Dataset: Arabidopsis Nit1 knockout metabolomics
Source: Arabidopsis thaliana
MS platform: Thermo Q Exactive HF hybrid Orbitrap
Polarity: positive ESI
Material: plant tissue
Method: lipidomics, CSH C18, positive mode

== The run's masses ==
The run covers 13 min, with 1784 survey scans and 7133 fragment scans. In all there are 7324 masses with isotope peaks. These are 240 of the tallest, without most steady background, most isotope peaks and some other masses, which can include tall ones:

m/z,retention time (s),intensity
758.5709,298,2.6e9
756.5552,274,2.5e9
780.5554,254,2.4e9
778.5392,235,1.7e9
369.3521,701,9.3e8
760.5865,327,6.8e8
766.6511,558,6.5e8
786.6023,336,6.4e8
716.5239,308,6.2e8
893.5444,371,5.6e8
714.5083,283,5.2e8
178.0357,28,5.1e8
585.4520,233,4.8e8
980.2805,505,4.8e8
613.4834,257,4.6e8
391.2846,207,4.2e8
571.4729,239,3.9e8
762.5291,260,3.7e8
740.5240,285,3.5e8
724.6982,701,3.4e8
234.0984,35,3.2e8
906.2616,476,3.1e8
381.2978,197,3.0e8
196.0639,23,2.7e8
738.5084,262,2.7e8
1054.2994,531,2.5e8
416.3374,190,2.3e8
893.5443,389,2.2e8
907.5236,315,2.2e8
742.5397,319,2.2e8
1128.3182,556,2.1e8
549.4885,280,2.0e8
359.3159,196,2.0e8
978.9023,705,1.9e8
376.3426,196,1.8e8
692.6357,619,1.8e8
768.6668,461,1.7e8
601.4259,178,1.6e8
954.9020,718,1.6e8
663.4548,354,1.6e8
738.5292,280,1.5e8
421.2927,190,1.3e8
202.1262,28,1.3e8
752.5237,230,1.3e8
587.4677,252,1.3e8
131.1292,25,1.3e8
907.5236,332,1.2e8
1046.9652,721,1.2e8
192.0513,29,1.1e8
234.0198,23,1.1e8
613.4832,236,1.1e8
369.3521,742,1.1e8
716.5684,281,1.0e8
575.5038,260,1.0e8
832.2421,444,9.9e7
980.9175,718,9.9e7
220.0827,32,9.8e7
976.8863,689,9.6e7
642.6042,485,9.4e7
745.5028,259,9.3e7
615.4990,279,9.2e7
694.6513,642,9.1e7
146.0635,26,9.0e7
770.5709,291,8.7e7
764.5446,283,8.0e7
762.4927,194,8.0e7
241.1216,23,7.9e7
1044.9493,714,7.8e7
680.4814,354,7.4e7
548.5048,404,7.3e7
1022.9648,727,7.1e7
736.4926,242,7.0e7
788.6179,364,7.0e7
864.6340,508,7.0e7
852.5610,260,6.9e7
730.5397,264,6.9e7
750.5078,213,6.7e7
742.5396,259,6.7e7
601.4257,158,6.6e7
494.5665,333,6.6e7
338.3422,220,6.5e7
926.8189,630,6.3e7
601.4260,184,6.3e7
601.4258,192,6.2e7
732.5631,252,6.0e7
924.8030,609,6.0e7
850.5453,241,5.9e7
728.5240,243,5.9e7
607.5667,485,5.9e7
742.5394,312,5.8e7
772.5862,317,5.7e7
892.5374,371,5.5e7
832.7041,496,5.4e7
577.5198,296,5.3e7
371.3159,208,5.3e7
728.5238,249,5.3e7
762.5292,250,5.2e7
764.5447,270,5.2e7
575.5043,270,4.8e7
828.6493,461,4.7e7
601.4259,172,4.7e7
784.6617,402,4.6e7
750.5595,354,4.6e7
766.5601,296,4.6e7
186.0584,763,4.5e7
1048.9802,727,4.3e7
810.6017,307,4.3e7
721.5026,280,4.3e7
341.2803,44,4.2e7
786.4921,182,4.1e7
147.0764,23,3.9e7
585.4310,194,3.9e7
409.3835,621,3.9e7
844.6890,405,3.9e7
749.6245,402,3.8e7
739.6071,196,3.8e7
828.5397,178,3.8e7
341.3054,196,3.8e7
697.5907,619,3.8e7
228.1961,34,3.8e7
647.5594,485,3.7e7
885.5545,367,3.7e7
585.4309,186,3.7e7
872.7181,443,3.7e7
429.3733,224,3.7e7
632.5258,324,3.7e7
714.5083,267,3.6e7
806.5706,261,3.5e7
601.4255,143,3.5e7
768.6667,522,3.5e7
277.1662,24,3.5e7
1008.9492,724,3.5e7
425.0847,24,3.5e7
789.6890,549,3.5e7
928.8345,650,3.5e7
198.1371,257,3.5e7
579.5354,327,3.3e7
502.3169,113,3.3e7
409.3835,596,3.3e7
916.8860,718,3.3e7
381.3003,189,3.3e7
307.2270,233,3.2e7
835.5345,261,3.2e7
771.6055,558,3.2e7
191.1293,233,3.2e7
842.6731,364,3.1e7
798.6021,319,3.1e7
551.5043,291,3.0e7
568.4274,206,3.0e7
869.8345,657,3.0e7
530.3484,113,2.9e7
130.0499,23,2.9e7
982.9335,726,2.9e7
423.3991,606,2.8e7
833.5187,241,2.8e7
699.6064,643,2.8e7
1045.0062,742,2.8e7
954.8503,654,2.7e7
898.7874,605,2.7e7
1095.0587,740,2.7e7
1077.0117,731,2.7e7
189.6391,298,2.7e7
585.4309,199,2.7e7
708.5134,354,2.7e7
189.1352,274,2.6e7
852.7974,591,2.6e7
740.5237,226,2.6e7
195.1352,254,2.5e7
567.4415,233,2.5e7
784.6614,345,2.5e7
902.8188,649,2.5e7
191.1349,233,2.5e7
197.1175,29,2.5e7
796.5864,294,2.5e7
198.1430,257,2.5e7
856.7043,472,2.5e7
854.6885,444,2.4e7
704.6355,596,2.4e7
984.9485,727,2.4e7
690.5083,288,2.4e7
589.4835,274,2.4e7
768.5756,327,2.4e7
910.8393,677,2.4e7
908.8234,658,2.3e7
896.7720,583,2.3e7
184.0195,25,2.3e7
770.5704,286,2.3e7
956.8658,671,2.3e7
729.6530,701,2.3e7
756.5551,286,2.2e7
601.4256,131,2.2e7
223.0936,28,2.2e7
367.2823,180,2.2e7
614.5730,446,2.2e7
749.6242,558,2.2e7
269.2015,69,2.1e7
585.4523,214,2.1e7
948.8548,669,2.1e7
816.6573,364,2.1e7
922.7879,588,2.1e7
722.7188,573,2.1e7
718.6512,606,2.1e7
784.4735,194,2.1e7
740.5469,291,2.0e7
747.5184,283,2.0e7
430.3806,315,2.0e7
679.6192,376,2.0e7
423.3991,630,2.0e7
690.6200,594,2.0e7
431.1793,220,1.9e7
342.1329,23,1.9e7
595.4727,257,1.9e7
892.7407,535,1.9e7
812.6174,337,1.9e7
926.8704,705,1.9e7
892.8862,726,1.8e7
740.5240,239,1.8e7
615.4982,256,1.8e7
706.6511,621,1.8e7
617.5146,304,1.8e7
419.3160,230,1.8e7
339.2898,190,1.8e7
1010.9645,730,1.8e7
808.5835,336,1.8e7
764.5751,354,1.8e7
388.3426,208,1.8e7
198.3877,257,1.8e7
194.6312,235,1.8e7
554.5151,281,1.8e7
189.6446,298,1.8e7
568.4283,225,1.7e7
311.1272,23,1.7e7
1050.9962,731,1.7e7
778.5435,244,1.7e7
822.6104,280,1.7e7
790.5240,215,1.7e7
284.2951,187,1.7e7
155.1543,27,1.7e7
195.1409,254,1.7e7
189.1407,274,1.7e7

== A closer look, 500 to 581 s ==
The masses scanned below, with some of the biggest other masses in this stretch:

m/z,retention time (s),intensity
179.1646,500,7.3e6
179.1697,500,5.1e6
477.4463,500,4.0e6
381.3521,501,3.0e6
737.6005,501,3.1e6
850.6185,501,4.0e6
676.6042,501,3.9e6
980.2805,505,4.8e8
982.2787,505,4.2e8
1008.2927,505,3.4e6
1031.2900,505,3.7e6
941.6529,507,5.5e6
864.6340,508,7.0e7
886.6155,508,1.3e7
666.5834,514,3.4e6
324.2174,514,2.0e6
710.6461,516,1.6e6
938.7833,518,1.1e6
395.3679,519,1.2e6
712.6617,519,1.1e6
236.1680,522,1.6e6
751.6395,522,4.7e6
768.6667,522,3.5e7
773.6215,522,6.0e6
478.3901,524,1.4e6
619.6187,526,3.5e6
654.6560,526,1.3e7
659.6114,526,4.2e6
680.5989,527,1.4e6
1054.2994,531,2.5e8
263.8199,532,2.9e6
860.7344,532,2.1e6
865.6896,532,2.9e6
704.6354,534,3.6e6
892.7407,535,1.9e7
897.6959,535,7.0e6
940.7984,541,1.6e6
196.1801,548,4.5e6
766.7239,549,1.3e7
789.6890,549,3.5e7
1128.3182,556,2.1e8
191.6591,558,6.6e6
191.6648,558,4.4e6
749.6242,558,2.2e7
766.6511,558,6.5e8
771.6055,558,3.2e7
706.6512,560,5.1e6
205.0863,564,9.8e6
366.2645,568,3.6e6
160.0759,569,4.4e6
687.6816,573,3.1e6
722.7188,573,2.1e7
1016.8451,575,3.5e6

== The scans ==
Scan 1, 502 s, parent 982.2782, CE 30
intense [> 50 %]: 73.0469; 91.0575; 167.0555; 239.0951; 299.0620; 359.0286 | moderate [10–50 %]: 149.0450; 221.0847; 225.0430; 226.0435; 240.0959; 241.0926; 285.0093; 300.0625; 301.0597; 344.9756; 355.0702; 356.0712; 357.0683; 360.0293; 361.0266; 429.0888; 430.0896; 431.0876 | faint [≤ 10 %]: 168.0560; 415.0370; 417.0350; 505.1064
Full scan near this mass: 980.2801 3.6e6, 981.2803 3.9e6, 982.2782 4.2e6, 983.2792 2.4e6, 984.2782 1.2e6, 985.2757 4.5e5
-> Likely siloxane background ion. Confidence 0.95.

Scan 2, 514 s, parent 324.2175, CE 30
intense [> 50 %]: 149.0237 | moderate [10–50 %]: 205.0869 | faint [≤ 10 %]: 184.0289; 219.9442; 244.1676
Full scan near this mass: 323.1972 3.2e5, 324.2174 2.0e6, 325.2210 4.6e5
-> Ion C18H30NO4+, likely [M+NH4]+ of C18H26O4; structure open. Confidence 0.99.
Peak assignments:
149.0237 C8H5O3+

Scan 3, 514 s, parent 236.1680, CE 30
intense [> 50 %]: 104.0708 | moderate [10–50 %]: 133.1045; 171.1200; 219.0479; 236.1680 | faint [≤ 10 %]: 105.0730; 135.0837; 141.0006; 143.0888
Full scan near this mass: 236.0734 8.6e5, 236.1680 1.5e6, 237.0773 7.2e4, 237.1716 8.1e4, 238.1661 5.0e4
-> Ion C11H26NO2S+; neutral C11H25NO2S, RDBE 0; structure open.
Peak assignments:
104.0708 C4H10NO2+
133.1045 C7H17S+
135.0837 C6H15OS+
171.1200 C10H19S+
236.1680 precursor

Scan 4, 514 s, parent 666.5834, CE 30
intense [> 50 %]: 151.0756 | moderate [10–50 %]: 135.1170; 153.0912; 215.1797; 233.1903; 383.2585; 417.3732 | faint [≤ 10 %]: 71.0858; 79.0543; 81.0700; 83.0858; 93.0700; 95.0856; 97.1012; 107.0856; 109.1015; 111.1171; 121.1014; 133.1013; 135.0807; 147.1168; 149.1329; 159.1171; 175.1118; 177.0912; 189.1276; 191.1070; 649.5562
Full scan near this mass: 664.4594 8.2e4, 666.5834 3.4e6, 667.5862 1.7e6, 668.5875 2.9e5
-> Ion C44H76NO3+, likely [M+NH4]+ of C44H72O3; structure open. Confidence 0.84.
Peak assignments:
71.0858 C5H11+
79.0543 C6H7+
81.0700 C6H9+
83.0858 C6H11+
93.0700 C7H9+
95.0856 C7H11+
97.1012 C7H13+
107.0856 C8H11+
109.1015 C8H13+
111.1171 C8H15+
133.1013 C10H13+
135.0807 C9H11O+
135.1170 C10H15+
147.1168 C11H15+
149.1329 C11H17+
151.0756 C9H11O2+
153.0912 C9H13O2+
159.1171 C12H15+
175.1118 C12H15O+
177.0912 C11H13O2+
189.1276 C13H17O+
191.1070 C12H15O2+
215.1797 C16H23+
233.1903 C16H25O+
383.2585 C25H35O3+
417.3732 C28H49O2+
649.5562 C44H73O3+ (NH3 lost)
Chance of each structure for C44H72O3 [M+NH4]+:
CCC=CCC=CCC=CCCCCCC(=O)Oc1cc2c(c(C)c1C)OC(C)(CCCC(C)CCCC(C)CCCC(C)C)CC2 (in silico) 0.17
none of these 0.83

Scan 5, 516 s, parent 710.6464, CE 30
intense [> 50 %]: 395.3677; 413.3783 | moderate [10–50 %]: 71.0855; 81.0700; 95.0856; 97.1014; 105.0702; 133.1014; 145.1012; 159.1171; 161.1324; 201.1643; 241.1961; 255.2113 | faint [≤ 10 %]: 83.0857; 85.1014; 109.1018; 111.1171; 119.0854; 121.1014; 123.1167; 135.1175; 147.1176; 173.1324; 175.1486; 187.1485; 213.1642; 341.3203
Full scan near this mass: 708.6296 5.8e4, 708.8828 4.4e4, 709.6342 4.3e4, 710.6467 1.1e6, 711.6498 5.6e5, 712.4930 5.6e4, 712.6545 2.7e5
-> Ion C47H84NO3+, likely [M+NH4]+ of C47H80O3; structure open. Confidence 0.97.
Peak assignments:
71.0855 C5H11+
81.0700 C6H9+
83.0857 C6H11+
85.1014 C6H13+
95.0856 C7H11+
97.1014 C7H13+
105.0702 C8H9+
109.1018 C8H13+
111.1171 C8H15+
119.0854 C9H11+
123.1167 C9H15+
133.1014 C10H13+
135.1175 C10H15+
145.1012 C11H13+
147.1176 C11H15+
159.1171 C12H15+
161.1324 C12H17+
173.1324 C13H17+
175.1486 C13H19+
187.1485 C14H19+
201.1643 C15H21+
213.1642 C16H21+
241.1961 C18H25+
255.2113 C19H27+
341.3203 C25H41+
395.3677 C29H47+
413.3783 C29H49O+

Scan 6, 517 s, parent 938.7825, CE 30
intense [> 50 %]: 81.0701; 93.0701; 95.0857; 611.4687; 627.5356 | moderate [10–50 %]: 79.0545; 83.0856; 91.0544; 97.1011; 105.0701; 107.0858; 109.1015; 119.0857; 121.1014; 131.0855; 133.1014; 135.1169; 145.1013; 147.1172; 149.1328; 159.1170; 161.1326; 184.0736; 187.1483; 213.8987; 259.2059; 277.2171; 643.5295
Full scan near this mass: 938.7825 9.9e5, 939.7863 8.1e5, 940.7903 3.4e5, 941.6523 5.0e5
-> Small ions: 161.1326 C12H17+, 159.1170 C12H15+, 149.1328 C11H17+, 147.1172 C11H15+, 145.1013 C11H13+, 135.1169 C10H15+, 133.1014 C10H13+, 131.0855 C10H11+, 119.0857 C9H11+, 109.1015 C8H13+, 107.0858 C8H11+, 105.0701 C8H9+, 97.1011 C7H13+, 95.0857 C7H11+, 93.0701 C7H9+, 91.0544 C7H7+, 83.0856 C6H11+, 81.0701 C6H9+, 79.0545 C6H7+. No confident formula. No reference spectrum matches. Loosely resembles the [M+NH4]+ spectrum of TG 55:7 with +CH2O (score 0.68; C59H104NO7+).

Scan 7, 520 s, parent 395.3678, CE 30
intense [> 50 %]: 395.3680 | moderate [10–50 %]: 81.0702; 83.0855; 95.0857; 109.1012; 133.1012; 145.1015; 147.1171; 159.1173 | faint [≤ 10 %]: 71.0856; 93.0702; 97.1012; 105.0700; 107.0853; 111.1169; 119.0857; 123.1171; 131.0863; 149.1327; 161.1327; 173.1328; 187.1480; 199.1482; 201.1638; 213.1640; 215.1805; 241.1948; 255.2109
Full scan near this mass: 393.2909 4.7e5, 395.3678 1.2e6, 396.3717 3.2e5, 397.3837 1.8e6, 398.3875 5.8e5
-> Composition C29H47+; not identified further. Confidence 0.99.
Peak assignments:
71.0856 C5H11+
81.0702 C6H9+
83.0855 C6H11+
93.0702 C7H9+
95.0857 C7H11+
97.1012 C7H13+
105.0700 C8H9+
107.0853 C8H11+
109.1012 C8H13+
111.1169 C8H15+
119.0857 C9H11+
123.1171 C9H15+
131.0863 C10H11+
133.1012 C10H13+
145.1015 C11H13+
147.1171 C11H15+
149.1327 C11H17+
159.1173 C12H15+
161.1327 C12H17+
173.1328 C13H17+
187.1480 C14H19+
199.1482 C15H19+
201.1638 C15H21+
213.1640 C16H21+
215.1805 C16H23+
241.1948 C18H25+
255.2109 C19H27+
395.3680 precursor

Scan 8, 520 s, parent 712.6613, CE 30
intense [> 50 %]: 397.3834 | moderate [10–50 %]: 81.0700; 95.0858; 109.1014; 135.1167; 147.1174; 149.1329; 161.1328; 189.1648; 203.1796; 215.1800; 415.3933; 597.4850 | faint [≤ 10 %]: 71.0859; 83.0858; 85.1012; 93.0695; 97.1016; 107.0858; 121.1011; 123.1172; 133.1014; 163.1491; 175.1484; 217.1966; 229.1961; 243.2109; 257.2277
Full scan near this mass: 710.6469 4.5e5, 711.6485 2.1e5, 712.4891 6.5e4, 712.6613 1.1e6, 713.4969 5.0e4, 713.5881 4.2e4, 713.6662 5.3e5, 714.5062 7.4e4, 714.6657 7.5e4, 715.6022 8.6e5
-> Ion C47H86NO3+, likely [M+NH4]+ of C47H82O3; structure open. Confidence 0.99.
Peak assignments:
71.0859 C5H11+
81.0700 C6H9+
83.0858 C6H11+
93.0695 C7H9+
95.0858 C7H11+
107.0858 C8H11+
109.1014 C8H13+
123.1172 C9H15+
135.1167 C10H15+
147.1174 C11H15+
149.1329 C11H17+
161.1328 C12H17+
163.1491 C12H19+
175.1484 C13H19+
189.1648 C14H21+
203.1796 C15H23+
215.1800 C16H23+
229.1961 C17H25+
257.2277 C19H29+
397.3834 C29H49+
415.3933 C29H51O+

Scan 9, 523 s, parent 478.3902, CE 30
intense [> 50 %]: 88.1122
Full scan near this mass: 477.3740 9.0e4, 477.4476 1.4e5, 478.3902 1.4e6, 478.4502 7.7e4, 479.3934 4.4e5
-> Composition C29H52NO4+; not identified further. Confidence 0.99.
Peak assignments:
88.1122 C5H14N+

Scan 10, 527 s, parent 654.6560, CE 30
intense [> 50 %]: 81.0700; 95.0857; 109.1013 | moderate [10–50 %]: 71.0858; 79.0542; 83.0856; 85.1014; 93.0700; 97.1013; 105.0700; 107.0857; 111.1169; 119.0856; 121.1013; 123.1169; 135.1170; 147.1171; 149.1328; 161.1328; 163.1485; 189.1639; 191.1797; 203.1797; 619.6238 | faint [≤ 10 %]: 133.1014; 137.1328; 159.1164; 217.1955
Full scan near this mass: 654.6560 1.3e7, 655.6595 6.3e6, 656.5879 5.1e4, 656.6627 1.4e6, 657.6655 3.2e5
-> Best ion formula, uncertain: C45H84NO+. Confidence 0.76.
Peak assignments:
71.0858 C5H11+
79.0542 C6H7+
81.0700 C6H9+
83.0856 C6H11+
85.1014 C6H13+
93.0700 C7H9+
95.0857 C7H11+
97.1013 C7H13+
105.0700 C8H9+
107.0857 C8H11+
109.1013 C8H13+
111.1169 C8H15+
119.0856 C9H11+
123.1169 C9H15+
133.1014 C10H13+
135.1170 C10H15+
137.1328 C10H17+
147.1171 C11H15+
149.1328 C11H17+
159.1164 C12H15+
161.1328 C12H17+
163.1485 C12H19+
189.1639 C14H21+
191.1797 C14H23+
203.1797 C15H23+
217.1955 C16H25+
Chance of each structure for C45H80O [M+NH4]+:
CC(=CCO)CCC=C(C)CCC=C(C)CCC=C(C)CCC=C(C)CCC=C(C)CCCC(C)CCCC(C)CCCC(C)C 0.14
CCCCCCCCC=CCCCCCCCCCC(C)CCCC(C)C1CCC2C3CC=C4CC(O)CCC4(C)C3CCC12C 0.12
none of these 0.74

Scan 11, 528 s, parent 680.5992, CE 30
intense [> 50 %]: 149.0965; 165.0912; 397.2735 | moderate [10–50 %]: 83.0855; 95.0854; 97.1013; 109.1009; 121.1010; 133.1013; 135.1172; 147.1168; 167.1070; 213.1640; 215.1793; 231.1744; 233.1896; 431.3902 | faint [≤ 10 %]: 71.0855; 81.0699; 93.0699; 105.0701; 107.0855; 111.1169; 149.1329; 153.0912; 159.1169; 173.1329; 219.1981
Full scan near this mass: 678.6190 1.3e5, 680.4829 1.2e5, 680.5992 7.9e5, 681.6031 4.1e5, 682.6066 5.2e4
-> Ion C45H78NO3+, likely [M+NH4]+ of C45H74O3; structure open. Confidence 0.86.
Peak assignments:
71.0855 C5H11+
81.0699 C6H9+
83.0855 C6H11+
93.0699 C7H9+
95.0854 C7H11+
97.1013 C7H13+
105.0701 C8H9+
107.0855 C8H11+
109.1009 C8H13+
133.1013 C10H13+
135.1172 C10H15+
147.1168 C11H15+
149.0965 C10H13O+
149.1329 C11H17+
153.0912 C9H13O2+
159.1169 C12H15+
165.0912 C10H13O2+
167.1070 C10H15O2+
173.1329 C13H17+
213.1640 C16H21+
215.1793 C16H23+
231.1744 C16H23O+
233.1896 C16H25O+
397.2735 C26H37O3+
431.3902 C29H51O2+
Chance of each structure for C45H74O3 [M+NH4]+:
CCC=CCC=CCC=CCCCCCC(=O)Oc1c(C)c(C)c2c(c1C)CCC(C)(CCCC(C)CCCC(C)CCCC(C)C)O2 (in silico) 0.12
C=CCC#CCCCCCCCCCCC(=O)Oc1c(C)c(C)c2c(c1C)CCC(C)(CCCCCCCCCCCCCCCC)O2 (in silico) 0.05
none of these 0.83

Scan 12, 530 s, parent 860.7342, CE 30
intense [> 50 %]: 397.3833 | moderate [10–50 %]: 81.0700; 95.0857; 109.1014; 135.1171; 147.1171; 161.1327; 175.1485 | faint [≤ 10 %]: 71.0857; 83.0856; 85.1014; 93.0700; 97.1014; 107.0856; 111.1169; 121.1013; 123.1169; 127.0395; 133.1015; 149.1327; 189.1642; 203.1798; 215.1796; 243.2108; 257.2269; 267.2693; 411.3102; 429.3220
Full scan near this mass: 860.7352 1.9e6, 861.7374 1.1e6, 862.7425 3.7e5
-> [M+NH4]+ of C53H94O7: CCCCCCCCCCCCCCCCCC(=O)OCC1OC(OC2CCC3(C)C(=CCC4C3CCC3(C)C(C(C)CCC(CC)C(C)C)CCC43)C2)C(O)C(O)C1O, or an isomer much like it. Confidence 0.92.
Peak assignments:
71.0857 C5H11+
81.0700 C6H9+
83.0856 C6H11+
85.1014 C6H13+
93.0700 C7H9+
95.0857 C7H11+
97.1014 C7H13+
107.0856 C8H11+
109.1014 C8H13+
111.1169 C8H15+
123.1169 C9H15+
127.0395 C6H7O3+
133.1015 C10H13+
135.1171 C10H15+
147.1171 C11H15+
149.1327 C11H17+
161.1327 C12H17+
175.1485 C13H19+
189.1642 C14H21+
203.1798 C15H23+
215.1796 C16H23+
243.2108 C18H27+
257.2269 C19H29+
267.2693 C18H35O+
397.3833 C29H49+
411.3102 C24H43O5+
429.3220 C24H45O6+

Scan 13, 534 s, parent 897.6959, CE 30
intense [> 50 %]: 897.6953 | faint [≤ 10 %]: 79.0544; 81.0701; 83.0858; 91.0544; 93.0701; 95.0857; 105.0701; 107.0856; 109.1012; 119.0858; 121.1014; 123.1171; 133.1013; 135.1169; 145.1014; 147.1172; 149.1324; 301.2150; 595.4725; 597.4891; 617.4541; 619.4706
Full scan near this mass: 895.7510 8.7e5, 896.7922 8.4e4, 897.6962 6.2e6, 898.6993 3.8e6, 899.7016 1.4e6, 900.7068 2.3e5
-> Ion C57H94NaO6+, likely [M+Na]+ of C57H94O6; structure open. Confidence 0.95.
Peak assignments:
79.0544 C6H7+
81.0701 C6H9+
83.0858 C6H11+
91.0544 C7H7+
93.0701 C7H9+
95.0857 C7H11+
105.0701 C8H9+
107.0856 C8H11+
109.1012 C8H13+
119.0858 C9H11+
123.1171 C9H15+
133.1013 C10H13+
135.1169 C10H15+
145.1014 C11H13+
147.1172 C11H15+
149.1324 C11H17+
301.2150 C18H30NaO2+
595.4725 C39H63O4+
597.4891 C39H65O4+
617.4541 C39H62NaO4+
619.4706 C39H64NaO4+
897.6953 precursor

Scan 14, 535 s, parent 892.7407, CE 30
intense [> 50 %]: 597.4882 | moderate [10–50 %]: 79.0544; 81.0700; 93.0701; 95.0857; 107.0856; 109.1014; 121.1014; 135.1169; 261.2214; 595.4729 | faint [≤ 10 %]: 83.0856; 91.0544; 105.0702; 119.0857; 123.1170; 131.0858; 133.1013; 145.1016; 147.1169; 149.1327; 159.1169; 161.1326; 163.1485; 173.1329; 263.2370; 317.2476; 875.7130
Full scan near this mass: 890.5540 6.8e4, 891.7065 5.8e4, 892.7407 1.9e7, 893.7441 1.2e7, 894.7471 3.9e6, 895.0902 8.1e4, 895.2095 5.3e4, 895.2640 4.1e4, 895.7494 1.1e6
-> Comes out with scan 13, and the two masses fit one molecule, C57H94O6, as [M+Na]+ there and [M+NH4]+ here. Level 3: TG 54:8 | C57H94O6 | [M+NH4]+.
Peak assignments:
79.0544 C6H7+
81.0700 C6H9+
83.0856 C6H11+
91.0544 C7H7+
93.0701 C7H9+
95.0857 C7H11+
105.0702 C8H9+
107.0856 C8H11+
109.1014 C8H13+
119.0857 C9H11+
123.1170 C9H15+
131.0858 C10H11+
133.1013 C10H13+
135.1169 C10H15+
145.1016 C11H13+
147.1169 C11H15+
149.1327 C11H17+
159.1169 C12H15+
161.1326 C12H17+
163.1485 C12H19+
173.1329 C13H17+
261.2214 C18H29O+
263.2370 C18H31O+
317.2476 C21H33O2+
595.4729 C39H63O4+
597.4882 C39H65O4+
875.7130 C57H95O6+ (NH3 lost)

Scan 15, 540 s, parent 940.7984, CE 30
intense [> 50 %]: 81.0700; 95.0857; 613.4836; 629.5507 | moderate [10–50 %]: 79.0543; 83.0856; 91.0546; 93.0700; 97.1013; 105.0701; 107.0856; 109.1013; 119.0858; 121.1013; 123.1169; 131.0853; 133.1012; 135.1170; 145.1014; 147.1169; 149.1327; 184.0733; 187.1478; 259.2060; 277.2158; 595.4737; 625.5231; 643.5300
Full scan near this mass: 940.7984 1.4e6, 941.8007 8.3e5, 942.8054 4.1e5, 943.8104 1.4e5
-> Best ion formula, uncertain: C59H106NO7+.
Peak assignments:
79.0543 C6H7+
81.0700 C6H9+
83.0856 C6H11+
91.0546 C7H7+
93.0700 C7H9+
95.0857 C7H11+
97.1013 C7H13+
105.0701 C8H9+
107.0856 C8H11+
109.1013 C8H13+
119.0858 C9H11+
123.1169 C9H15+
131.0853 C10H11+
133.1012 C10H13+
135.1170 C10H15+
145.1014 C11H13+
147.1169 C11H15+
149.1327 C11H17+
187.1478 C14H19+
259.2060 C18H27O+
277.2158 C18H29O2+
595.4737 C39H63O4+
613.4836 C39H65O5+
629.5507 C41H73O4+
643.5300 C41H71O5+

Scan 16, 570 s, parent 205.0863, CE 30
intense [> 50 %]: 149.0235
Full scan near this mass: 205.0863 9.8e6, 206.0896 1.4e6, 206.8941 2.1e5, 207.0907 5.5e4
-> Composition C12H13O3+; not identified further. Confidence 0.97.
Peak assignments:
149.0235 C8H5O3+ (C4H8 lost)
Chance of each structure:
4-acetyl-2-prop-2-enoxybenzaldehyde, C=CCOc1cc(C(C)=O)ccc1C=O as [M+H]+ 0.06
Monobutyl phthalate, CCCCOC(=O)c1ccccc1C(=O)O as [M+H-H2O]+ 0.04
none of these 0.90

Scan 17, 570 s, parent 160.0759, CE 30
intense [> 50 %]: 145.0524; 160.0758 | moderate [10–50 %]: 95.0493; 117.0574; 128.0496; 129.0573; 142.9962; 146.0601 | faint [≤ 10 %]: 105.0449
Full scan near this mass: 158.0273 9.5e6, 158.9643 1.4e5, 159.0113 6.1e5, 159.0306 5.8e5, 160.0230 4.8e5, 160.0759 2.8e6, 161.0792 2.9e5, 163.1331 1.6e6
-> Composition C10H10NO+; not identified further. Confidence 0.99.
Peak assignments:
95.0493 C6H7O+ (C4H3N lost)
117.0574 C8H7N+•
128.0496 C9H6N+ (CH4O lost)
129.0573 C9H7N+•
145.0524 C9H7NO+•
146.0601 C9H8NO+ (CH2 lost)
160.0758 precursor

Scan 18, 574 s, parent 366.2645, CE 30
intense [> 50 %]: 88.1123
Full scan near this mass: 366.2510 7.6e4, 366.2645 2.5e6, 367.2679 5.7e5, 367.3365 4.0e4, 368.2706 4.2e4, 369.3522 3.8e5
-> Best ion formula, uncertain: C21H36NO4+. Confidence 0.74.
Peak assignments:
88.1123 C5H14N+

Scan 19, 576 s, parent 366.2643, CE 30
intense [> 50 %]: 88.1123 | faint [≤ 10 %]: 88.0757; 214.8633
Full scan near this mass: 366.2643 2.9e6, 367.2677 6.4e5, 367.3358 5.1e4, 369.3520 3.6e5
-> Best ion formula, uncertain: C21H36NO4+. Confidence 0.74.
Peak assignments:
88.0757 C4H10NO+
88.1123 C5H14N+

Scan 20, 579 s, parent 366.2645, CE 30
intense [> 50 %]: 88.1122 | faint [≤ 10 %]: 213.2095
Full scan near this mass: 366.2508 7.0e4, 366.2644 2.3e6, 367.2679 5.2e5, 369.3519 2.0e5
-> Best ion formula, uncertain: C21H36NO4+. Confidence 0.74.
Peak assignments:
88.1122 C5H14N+

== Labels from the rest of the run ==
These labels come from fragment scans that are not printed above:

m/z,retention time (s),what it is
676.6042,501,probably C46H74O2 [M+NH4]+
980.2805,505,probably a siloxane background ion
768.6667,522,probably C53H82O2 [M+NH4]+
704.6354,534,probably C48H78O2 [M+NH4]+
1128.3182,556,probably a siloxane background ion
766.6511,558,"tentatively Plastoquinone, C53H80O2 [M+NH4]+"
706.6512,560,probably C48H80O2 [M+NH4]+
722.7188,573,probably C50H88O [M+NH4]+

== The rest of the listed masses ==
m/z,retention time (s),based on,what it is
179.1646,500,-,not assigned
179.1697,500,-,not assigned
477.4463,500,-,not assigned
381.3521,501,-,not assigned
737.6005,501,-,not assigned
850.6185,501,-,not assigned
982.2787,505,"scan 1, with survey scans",probably an isotope peak of 980.2805
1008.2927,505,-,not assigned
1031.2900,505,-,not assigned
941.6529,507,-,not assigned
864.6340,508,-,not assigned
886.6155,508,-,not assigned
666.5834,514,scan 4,probably C44H72O3 [M+NH4]+
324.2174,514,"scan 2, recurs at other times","probably C18H26O4 [M+NH4]+ (perhaps background, or a peak's tail)"
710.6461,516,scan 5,probably C47H80O3 [M+NH4]+
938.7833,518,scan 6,not assigned
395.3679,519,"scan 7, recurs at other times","C29H47+ (perhaps background, or a peak's tail)"
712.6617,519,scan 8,probably C47H82O3 [M+NH4]+
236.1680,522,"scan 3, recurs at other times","C11H26NO2S+ (perhaps background, or a peak's tail)"
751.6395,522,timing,probably [M+H]+ of the molecule that gives 768.6667 (C53H82O2)
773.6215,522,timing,probably [M+Na]+ of the molecule that gives 768.6667 (C53H82O2)
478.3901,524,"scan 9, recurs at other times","C29H52NO4+ (perhaps background, or a peak's tail)"
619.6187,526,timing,probably [M+H-H2O]+ of the molecule that gives 654.6560 (tentatively C45H80O)
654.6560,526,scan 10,"tentatively C45H84NO+, which with 659.6114 and 619.6187 fits [M+NH4]+ of C45H80O"
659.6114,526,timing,probably [M+Na]+ of the molecule that gives 654.6560 (tentatively C45H80O)
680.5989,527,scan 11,probably C45H74O3 [M+NH4]+
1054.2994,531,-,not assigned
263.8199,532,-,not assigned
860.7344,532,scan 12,"CCCCCCCCCCCCCCCCCC(=O)OCC1OC(OC2CCC3(C)C(=CCC4C3CCC3(C)C(C(C)CCC(CC)C(C)C)CCC43)C2)C(O)C(O)C1O or an isomer, C53H94O7 [M+NH4]+"
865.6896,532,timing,probably [M+Na]+ of the molecule that gives 860.7344 (C53H94O7)
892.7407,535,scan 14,"TG 54:8, C57H94O6 [M+NH4]+"
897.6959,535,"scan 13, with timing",probably [M+Na]+ of the molecule that gives 892.7407 (TG 54:8)
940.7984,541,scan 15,tentatively C59H106NO7+
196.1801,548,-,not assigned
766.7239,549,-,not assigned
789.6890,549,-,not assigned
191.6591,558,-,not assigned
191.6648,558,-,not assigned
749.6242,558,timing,probably [M+H]+ of the molecule that gives 766.6511 (tentatively Plastoquinone)
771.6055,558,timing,probably [M+Na]+ of the molecule that gives 766.6511 (tentatively Plastoquinone)
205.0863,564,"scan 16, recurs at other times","C12H13O3+ (perhaps background, or a peak's tail)"
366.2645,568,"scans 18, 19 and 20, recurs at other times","tentatively C21H36NO4+ (perhaps background, or a peak's tail)"
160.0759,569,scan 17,C10H10NO+
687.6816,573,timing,probably [M+H-H2O]+ of the molecule that gives 722.7188 (C50H88O)
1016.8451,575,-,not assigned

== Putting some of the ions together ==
- At 522 s, 3 masses probably come from one molecule, C53H82O2: 768.6667 [M+NH4]+, 751.6395 [M+H]+ and 773.6215 [M+Na]+.
- At 526 s, 3 masses probably come from one molecule, C45H80O: 654.6560 [M+NH4]+, 659.6114 [M+Na]+ and 619.6187 [M+H-H2O]+.
- At 532 s, 2 masses probably come from one molecule, CCCCCCCCCCCCCCCCCC(=O)OCC1OC(OC2CCC3(C)C(=CCC4C3CCC3(C)C(C(C)CCC(CC)C(C)C)CCC43)C2)C(O)C(O)C1O or an isomer (C53H94O7): 860.7344 [M+NH4]+ and 865.6896 [M+Na]+.
- At 535 s, 2 masses probably come from one molecule, TG 54:8 (C57H94O6): 892.7407 [M+NH4]+ and 897.6959 [M+Na]+.
- At 558 s, 3 masses probably come from one molecule, tentatively Plastoquinone (C53H80O2): 766.6511 [M+NH4]+, 749.6242 [M+H]+ and 771.6055 [M+Na]+.
- At 573 s, 2 masses probably come from one molecule, C50H88O: 722.7188 [M+NH4]+ and 687.6816 [M+H-H2O]+.